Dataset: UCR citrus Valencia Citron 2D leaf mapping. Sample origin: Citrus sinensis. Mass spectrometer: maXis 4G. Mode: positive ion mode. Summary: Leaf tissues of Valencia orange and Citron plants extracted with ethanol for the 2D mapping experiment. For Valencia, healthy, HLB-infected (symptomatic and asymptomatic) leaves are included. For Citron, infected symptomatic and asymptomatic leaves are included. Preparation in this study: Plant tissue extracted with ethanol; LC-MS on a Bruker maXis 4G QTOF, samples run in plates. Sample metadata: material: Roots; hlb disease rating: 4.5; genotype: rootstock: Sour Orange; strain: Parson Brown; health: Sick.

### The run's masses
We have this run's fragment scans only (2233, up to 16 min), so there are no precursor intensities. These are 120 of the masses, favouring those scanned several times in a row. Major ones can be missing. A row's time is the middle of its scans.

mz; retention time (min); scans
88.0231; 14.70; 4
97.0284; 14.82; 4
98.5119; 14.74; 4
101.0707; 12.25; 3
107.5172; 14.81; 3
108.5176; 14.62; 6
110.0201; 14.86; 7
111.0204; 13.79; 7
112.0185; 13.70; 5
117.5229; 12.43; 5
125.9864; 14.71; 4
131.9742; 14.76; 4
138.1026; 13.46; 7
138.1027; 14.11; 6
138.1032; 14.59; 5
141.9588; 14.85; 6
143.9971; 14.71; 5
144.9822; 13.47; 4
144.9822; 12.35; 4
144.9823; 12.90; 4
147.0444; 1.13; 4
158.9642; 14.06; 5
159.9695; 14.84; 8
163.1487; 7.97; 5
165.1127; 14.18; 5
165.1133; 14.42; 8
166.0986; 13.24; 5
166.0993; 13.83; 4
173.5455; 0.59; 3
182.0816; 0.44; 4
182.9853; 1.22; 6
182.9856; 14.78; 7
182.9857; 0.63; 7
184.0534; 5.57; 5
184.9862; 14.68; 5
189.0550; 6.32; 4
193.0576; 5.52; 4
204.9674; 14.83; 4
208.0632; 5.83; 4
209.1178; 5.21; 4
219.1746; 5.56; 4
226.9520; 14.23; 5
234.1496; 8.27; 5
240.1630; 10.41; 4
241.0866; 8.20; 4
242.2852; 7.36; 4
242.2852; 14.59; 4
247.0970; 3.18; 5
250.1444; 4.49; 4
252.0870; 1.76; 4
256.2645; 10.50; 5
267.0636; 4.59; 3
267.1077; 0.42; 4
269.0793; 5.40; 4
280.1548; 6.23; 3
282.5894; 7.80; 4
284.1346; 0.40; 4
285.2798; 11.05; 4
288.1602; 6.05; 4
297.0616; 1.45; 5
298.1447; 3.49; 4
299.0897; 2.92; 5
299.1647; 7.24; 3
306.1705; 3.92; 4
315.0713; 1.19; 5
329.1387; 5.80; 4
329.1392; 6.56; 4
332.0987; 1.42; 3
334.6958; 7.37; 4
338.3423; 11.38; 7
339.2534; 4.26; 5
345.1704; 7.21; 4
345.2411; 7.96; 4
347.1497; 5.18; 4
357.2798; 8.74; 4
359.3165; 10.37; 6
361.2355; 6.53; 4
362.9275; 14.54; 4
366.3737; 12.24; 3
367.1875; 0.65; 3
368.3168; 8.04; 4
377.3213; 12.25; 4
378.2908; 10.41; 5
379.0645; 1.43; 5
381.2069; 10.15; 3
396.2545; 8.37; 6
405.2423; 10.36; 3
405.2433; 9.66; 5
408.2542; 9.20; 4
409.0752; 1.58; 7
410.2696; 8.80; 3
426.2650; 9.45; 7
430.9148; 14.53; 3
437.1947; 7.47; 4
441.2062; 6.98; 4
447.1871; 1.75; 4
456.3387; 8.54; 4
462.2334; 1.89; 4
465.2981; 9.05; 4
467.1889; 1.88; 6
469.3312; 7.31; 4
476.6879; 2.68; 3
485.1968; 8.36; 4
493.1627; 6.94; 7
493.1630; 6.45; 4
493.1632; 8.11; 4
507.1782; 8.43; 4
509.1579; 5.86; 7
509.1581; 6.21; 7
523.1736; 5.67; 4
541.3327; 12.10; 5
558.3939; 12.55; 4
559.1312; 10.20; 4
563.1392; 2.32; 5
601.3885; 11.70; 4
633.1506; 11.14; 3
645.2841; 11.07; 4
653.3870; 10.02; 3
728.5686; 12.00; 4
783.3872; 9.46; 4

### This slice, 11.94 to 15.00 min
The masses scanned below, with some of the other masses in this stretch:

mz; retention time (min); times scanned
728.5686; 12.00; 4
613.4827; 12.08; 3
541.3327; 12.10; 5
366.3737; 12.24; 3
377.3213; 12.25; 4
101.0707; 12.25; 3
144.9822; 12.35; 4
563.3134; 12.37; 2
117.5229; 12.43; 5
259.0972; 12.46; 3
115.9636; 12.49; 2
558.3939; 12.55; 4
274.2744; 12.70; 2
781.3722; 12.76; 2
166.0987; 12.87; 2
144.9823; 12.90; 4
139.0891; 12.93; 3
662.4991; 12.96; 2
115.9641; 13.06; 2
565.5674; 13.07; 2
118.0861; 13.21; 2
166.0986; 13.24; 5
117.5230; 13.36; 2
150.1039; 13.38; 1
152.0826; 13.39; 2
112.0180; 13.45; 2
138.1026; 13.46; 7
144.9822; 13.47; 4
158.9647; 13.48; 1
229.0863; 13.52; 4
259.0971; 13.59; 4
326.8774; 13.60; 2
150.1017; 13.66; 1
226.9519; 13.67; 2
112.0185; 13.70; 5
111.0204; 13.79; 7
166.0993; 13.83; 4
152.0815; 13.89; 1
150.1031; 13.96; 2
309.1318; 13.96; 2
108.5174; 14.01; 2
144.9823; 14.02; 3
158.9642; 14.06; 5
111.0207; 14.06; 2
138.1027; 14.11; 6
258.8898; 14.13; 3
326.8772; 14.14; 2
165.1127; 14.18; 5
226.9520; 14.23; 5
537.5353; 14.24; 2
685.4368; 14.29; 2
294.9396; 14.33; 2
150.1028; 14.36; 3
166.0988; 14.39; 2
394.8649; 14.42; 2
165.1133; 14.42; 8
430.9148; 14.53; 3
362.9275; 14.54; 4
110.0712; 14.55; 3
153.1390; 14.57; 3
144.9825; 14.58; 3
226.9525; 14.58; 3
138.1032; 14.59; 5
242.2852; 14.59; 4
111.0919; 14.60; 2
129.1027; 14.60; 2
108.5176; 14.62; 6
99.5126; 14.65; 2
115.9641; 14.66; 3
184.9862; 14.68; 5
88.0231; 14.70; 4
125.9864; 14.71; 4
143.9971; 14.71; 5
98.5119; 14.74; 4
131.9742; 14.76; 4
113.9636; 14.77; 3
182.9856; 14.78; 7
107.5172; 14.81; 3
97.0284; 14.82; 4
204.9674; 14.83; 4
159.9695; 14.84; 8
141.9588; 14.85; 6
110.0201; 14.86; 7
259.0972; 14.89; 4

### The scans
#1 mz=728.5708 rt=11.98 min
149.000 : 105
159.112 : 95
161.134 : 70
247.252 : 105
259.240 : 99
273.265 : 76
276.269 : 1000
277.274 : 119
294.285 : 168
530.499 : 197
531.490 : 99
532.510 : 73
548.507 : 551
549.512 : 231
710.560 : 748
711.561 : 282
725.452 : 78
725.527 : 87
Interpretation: Lipid HexCer 35:2;O3 (C41H77NO9, [M+H]+); chains and positions are not fixed.

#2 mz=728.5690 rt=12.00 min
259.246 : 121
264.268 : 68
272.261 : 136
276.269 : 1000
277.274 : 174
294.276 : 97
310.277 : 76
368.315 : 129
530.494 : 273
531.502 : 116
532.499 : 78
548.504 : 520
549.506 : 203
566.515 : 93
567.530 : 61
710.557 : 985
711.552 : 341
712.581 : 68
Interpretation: Lipid HexCer 35:2;O3 (C41H77NO9, [M+H]+); chains and positions are not fixed.

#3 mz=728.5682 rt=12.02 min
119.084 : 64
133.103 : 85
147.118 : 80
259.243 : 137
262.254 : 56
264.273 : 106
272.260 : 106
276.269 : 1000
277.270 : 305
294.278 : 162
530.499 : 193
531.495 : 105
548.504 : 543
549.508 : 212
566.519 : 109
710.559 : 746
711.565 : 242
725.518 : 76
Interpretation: Lipid HexCer 35:2;O3 (C41H77NO9, [M+H]+); chains and positions are not fixed.

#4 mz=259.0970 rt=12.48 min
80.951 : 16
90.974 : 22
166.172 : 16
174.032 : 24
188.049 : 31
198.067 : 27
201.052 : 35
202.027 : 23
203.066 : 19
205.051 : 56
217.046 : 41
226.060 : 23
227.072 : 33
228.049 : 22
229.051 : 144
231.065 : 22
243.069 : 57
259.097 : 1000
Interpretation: Composition C15H15O4+; not identified further.

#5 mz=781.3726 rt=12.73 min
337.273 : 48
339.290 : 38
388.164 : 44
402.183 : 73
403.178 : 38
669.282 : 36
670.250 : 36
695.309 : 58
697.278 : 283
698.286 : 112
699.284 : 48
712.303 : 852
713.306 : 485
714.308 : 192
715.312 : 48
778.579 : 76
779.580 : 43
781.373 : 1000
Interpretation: Ion C48H54NaO8+, likely [M+Na]+ of C48H54O8; structure open.
Chance of each structure for C48H54O8 [M+Na]+: 0.23 Marshdimerin, C=CC(C)(C)Oc1c2c(c(Oc3c4c(c(C(C)(C)C=C)c5oc(=O)c(C(C)(C)C=C)cc35)OC(C)(C)C=C4)c3oc(=O)c(C(C)(C)C=C)cc13)OC(C)(C)C=C2; 0.03 C=CC(C)(C)c1cc2c3c4c(c(C(C)(C)C=C)c2oc1=O)OC(C)(C)C1Oc2c5c(c(C(C)(C)C=C)c6oc(=O)c(C(C)(C)C=C)cc26)OC(C)(C)C(O3)C5C41; 0.74 other

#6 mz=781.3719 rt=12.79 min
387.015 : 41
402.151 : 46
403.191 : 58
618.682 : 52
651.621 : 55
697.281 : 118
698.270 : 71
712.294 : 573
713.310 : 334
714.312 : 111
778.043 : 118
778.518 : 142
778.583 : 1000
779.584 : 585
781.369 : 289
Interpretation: Mass differences fit C5H8 to 713.310. Composition C48H54NaO8+; not identified further. A better scan would help confirm this. Much of the strong signal is not assigned to this ion.

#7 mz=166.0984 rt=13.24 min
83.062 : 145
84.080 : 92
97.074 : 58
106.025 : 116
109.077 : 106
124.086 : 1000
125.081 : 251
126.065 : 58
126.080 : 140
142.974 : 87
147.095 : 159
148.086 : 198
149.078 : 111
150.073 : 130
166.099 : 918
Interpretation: Ion C8H12N3O+, likely [M+H]+ of C8H11N3O; structure open. A better scan would help confirm this.
Chance of each structure for C8H11N3O [M+H]+: 0.07 N-(2,5-dimethylpyrimidin-4-yl)acetamide, CC(=O)Nc1nc(C)ncc1C (in silico); 0.03 CC(=O)Nc1cnc(C)nc1C (in silico); 0.03 CC(=O)Nc1nc(C)cnc1C (in silico); 0.87 other

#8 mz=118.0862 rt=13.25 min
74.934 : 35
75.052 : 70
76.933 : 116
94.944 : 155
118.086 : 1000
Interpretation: Ion formula probably C5H12NO2+.

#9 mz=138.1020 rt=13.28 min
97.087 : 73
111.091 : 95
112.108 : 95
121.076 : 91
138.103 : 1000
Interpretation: Ion C7H12N3+, likely [M+H]+ of C7H11N3; structure open.
Chance of each structure for C7H11N3 [M+H]+: 0.28 2,4,6-triaminotoluene, Cc1c(N)cc(N)cc1N; 0.03 1-methanimidoyl-2-methyl-2,3-dihydropyridin-6-imine, CC1CC=CC(=N)N1C=N; 0.69 other

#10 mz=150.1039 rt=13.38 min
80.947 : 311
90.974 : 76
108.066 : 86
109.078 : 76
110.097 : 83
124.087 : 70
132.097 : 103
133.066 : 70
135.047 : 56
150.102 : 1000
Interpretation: Ion formula probably C8H12N3+. A better scan would help confirm this.

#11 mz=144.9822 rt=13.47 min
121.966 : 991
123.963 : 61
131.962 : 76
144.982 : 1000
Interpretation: Reads as inorganic or metal-containing ion.

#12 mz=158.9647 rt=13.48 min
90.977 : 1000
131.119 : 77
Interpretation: Reads as salt cluster ion. A better scan would help confirm this.

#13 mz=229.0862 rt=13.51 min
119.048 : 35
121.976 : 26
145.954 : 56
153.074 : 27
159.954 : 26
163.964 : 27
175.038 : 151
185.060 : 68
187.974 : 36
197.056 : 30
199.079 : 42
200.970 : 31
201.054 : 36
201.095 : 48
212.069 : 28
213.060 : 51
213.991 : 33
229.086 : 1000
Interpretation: Composition C14H13O3+; not identified further.

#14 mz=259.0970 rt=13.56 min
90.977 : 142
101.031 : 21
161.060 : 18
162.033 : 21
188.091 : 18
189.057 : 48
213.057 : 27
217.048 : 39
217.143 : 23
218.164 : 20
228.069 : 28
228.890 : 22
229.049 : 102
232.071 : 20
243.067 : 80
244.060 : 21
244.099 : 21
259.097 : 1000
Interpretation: Mass differences fit C2H6O to 213.057. Ion formula probably C15H15O4+.

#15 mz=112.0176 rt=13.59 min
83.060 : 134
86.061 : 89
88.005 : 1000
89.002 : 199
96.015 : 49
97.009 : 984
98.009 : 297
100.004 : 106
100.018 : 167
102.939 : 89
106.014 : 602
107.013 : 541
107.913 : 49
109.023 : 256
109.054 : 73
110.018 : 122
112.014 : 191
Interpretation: No confident match or formula.

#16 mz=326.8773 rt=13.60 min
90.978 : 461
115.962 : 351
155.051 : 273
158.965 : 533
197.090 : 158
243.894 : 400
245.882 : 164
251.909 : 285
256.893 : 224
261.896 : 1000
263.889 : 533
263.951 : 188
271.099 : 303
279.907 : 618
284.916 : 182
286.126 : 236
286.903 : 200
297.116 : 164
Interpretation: Reads as inorganic or metal-containing ion. A better scan would help confirm this.

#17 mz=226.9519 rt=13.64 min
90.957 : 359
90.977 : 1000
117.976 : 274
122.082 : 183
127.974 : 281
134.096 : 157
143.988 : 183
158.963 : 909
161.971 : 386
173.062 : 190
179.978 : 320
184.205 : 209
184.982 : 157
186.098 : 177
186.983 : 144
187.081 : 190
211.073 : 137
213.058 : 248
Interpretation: Reads as salt cluster ion. A better scan would help confirm this.

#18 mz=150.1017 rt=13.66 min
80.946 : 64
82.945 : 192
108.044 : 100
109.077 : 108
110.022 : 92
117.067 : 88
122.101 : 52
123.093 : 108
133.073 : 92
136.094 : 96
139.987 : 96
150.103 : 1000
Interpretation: Composition C8H12N3+; not identified further. A better scan would help confirm this.

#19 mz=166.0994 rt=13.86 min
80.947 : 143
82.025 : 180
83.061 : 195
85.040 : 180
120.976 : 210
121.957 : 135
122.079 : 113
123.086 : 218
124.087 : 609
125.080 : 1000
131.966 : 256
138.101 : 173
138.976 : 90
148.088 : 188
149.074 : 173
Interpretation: Mass differences fit NH3 to 149.074. Small ions: 85.040 C3H5N2O+, 83.061 C4H7N2+.

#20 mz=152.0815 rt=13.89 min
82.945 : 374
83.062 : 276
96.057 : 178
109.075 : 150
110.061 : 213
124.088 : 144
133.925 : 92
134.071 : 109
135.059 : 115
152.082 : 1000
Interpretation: Mass differences fit H2O to 134.071, CO to 124.088, HNCO to 109.075. Ion C7H10N3O+, likely [M+H]+ of C7H9N3O; structure open.
Chance of each structure: 0.12 2-amino-6,7-dihydro-5H-cyclopenta[d]pyrimidin-4-ol, Nc1nc(O)c2c(n1)CCC2 as [M+H]+; 0.06 4-(2-methylpyrazol-3-yl)azetidin-2-one, Cn1nccc1C1CC(=O)N1 as [M+H]+; 0.04 1-Methyl-L-histidine, Cn1cnc(CC(N)C(=O)O)c1 as [M+H-H2O]+; 0.78 other

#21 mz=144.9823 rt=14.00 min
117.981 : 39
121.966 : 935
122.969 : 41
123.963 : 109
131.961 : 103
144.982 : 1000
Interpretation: Reads as inorganic or metal-containing ion.

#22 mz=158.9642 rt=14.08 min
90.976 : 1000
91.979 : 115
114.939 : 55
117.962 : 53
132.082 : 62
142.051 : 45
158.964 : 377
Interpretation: Reads as salt cluster ion. A better scan would help confirm this.

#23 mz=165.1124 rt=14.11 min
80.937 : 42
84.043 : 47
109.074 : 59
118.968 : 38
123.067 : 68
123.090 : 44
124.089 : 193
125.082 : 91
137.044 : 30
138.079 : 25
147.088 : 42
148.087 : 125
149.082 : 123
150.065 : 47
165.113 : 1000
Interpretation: Mass differences fit NH3 to 148.087. Composition C8H13N4+; not identified further. A better scan would help confirm this.

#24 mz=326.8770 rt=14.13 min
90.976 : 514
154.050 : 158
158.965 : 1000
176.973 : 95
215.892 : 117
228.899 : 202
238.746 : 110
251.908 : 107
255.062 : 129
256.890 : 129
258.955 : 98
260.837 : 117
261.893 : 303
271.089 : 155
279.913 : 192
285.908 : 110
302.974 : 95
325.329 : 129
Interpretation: Reads as inorganic or metal-containing ion. A better scan would help confirm this.

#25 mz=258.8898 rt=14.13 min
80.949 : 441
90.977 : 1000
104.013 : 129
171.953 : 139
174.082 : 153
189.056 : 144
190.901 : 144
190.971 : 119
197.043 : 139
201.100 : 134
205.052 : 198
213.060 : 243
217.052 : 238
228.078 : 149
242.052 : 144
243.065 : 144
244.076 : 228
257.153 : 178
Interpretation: Probably not a sample metabolite as such: salt cluster ion, CH5O4Cl2Na3K+. A better scan would help confirm this.

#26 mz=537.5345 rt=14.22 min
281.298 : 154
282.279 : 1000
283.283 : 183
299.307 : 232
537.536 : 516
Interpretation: [M+H]+ of C34H68N2O2; a weak lead is N-[2-(hexadecanoylamino)ethyl]hexadecanamide, CCCCCCCCCCCCCCCC(=O)NCCNC(=O)CCCCCCCCCCCCCCC or something close to it. Class: Fatty Acyls.

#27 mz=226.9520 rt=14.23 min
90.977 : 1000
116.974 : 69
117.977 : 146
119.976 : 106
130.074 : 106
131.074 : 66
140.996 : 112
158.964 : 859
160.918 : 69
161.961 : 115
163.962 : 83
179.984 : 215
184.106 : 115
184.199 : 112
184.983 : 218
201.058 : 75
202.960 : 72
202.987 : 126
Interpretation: Reads as salt cluster ion. A better scan would help confirm this.

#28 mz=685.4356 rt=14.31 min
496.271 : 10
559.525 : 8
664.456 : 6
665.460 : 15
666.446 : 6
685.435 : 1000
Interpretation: Ion formula probably C42H63NaO4P+. Another ion of the same compound would help confirm this.

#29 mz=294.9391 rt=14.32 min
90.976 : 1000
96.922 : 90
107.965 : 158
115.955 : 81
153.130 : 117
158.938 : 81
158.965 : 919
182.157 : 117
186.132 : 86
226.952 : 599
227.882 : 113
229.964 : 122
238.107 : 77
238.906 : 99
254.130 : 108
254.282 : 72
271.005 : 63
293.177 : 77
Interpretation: Reads as salt cluster ion.

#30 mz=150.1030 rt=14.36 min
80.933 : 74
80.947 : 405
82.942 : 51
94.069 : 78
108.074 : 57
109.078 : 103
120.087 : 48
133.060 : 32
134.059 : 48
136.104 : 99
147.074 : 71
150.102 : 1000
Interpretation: Ion formula probably C8H12N3+. A better scan would help confirm this.

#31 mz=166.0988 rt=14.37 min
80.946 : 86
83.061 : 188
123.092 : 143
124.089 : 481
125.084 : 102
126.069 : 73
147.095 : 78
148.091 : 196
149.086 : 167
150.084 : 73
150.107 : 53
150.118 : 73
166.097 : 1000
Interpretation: Mass differences fit C2H2O to 124.089, HNCO to 123.092. Ion formula probably C8H12N3O+. A better scan would help confirm this.

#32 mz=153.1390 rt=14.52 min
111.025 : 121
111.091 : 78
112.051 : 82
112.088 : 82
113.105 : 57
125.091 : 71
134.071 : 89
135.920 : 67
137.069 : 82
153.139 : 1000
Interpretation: Composition C9H17N2+; not identified further. A better scan would help confirm this.

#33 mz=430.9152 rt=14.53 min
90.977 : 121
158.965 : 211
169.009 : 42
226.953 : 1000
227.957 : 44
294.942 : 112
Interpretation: Reads as salt cluster ion.

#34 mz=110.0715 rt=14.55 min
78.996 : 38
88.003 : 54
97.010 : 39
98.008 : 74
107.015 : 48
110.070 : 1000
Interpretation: Ion formula probably C5H8N3+. A better scan would help confirm this.

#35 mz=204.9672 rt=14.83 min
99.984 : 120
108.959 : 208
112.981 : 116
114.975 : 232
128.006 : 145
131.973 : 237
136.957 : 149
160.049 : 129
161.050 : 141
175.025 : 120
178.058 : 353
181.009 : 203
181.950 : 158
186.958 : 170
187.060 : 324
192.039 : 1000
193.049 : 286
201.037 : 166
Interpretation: Mass differences fit H2O to 186.958.

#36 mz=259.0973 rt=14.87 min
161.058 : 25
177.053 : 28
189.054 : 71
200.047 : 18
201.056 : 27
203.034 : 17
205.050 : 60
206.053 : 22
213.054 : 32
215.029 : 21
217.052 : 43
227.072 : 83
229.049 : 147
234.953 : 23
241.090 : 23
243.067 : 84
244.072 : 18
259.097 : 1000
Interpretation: Ion C15H15O4+, likely [M+H]+ of C15H14O4; structure open.
Chance of each structure for C15H14O4 [M+H]+: 0.24 Xanthoxyletin, COc1c2c(cc3oc(=O)ccc13)OC(C)(C)C=C2; 0.07 5-Methoxyseselin, COc1cc2c(c3oc(=O)ccc13)C=CC(C)(C)O2; 0.69 other

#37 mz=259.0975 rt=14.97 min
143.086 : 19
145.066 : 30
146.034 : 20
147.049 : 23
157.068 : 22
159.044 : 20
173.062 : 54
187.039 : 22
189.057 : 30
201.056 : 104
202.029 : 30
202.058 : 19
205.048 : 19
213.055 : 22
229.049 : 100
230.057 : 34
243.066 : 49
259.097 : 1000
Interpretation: Ion C15H15O4+, likely [M+H]+ of C15H14O4; structure open. Class: Coumarins and derivatives.
Chance of each structure for C15H14O4 [M+H]+: 0.39 5-Methoxyseselin, COc1cc2c(c3oc(=O)ccc13)C=CC(C)(C)O2; 0.12 Xanthoxyletin, COc1c2c(cc3oc(=O)ccc13)OC(C)(C)C=C2; 0.08 Alloxanthoxyletin, COc1cc2oc(=O)ccc2c2c1C=CC(C)(C)O2; 0.04 4-methoxy-8,8-dimethylpyrano[2,3-f]chromen-2-one, COc1cc(=O)oc2c3c(ccc12)OC(C)(C)C=C3; 0.37 other

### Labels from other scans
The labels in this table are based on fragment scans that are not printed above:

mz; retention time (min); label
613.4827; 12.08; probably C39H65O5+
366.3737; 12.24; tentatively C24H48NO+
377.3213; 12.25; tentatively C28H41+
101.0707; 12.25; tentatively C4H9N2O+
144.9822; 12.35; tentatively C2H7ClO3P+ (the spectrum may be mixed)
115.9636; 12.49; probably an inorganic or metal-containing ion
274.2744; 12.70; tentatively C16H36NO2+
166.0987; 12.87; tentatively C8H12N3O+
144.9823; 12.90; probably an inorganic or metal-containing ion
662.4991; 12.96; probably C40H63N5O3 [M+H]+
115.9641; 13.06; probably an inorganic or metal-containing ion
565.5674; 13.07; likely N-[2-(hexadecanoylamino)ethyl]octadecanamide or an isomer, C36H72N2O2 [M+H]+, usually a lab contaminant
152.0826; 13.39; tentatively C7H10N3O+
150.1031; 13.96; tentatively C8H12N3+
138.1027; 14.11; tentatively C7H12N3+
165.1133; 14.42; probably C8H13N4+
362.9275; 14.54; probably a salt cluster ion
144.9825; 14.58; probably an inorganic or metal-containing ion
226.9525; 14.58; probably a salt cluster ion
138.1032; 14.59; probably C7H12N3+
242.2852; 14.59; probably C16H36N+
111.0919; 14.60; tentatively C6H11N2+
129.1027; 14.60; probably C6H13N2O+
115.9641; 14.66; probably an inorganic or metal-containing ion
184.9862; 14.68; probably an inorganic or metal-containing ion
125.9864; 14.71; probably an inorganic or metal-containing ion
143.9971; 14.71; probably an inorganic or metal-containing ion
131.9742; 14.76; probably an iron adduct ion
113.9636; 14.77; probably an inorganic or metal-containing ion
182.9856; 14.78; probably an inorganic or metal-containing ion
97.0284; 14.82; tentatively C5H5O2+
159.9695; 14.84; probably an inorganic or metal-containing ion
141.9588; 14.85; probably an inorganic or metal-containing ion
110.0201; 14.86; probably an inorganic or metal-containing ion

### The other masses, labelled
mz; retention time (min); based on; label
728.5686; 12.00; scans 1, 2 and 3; HexCer 35:2;O3, C41H77NO9 [M+H]+
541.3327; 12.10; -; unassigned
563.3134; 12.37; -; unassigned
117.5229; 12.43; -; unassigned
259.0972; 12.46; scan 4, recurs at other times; C15H15O4+ (perhaps background, or a peak's tail)
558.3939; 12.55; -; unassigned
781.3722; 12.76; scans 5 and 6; probably C48H54O8 [M+Na]+
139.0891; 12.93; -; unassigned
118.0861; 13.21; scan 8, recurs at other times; tentatively C5H12NO2+ (perhaps background, or a peak's tail)
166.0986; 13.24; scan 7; probably C8H11N3O [M+H]+
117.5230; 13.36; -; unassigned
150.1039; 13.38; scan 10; tentatively C8H12N3+
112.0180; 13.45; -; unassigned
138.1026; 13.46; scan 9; probably C7H11N3 [M+H]+
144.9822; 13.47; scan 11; probably an inorganic or metal-containing ion
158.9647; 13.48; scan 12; probably a salt cluster ion
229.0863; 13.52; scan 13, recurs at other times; probably C14H13O3+ (perhaps background, or a peak's tail)
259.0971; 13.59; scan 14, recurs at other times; tentatively C15H15O4+ (perhaps background, or a peak's tail)
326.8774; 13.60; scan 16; probably an inorganic or metal-containing ion
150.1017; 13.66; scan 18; probably C8H12N3+
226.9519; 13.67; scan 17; probably a salt cluster ion
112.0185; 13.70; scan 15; unassigned
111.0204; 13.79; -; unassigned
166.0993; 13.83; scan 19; unassigned
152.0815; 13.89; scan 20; probably C7H9N3O [M+H]+
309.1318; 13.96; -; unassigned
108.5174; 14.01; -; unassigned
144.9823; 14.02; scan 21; probably an inorganic or metal-containing ion
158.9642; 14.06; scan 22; probably a salt cluster ion
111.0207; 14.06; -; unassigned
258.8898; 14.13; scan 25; probably a salt cluster ion
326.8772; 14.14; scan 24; probably an inorganic or metal-containing ion
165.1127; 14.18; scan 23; probably C8H13N4+
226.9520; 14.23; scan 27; probably a salt cluster ion
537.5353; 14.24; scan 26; tentatively N-[2-(hexadecanoylamino)ethyl]hexadecanamide or an isomer, C34H68N2O2 [M+H]+, usually a lab contaminant
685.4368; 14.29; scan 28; tentatively C42H63NaO4P+
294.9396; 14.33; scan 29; probably a salt cluster ion
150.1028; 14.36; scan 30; tentatively C8H12N3+
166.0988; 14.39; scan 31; tentatively C8H12N3O+
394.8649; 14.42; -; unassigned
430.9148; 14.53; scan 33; probably a salt cluster ion
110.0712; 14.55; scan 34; tentatively C5H8N3+
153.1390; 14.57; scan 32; probably C9H17N2+
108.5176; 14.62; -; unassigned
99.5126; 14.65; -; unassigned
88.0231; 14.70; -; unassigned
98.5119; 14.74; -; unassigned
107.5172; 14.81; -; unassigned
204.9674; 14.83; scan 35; unassigned
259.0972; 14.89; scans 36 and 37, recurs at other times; probably C15H14O4 [M+H]+ (perhaps background, or a peak's tail)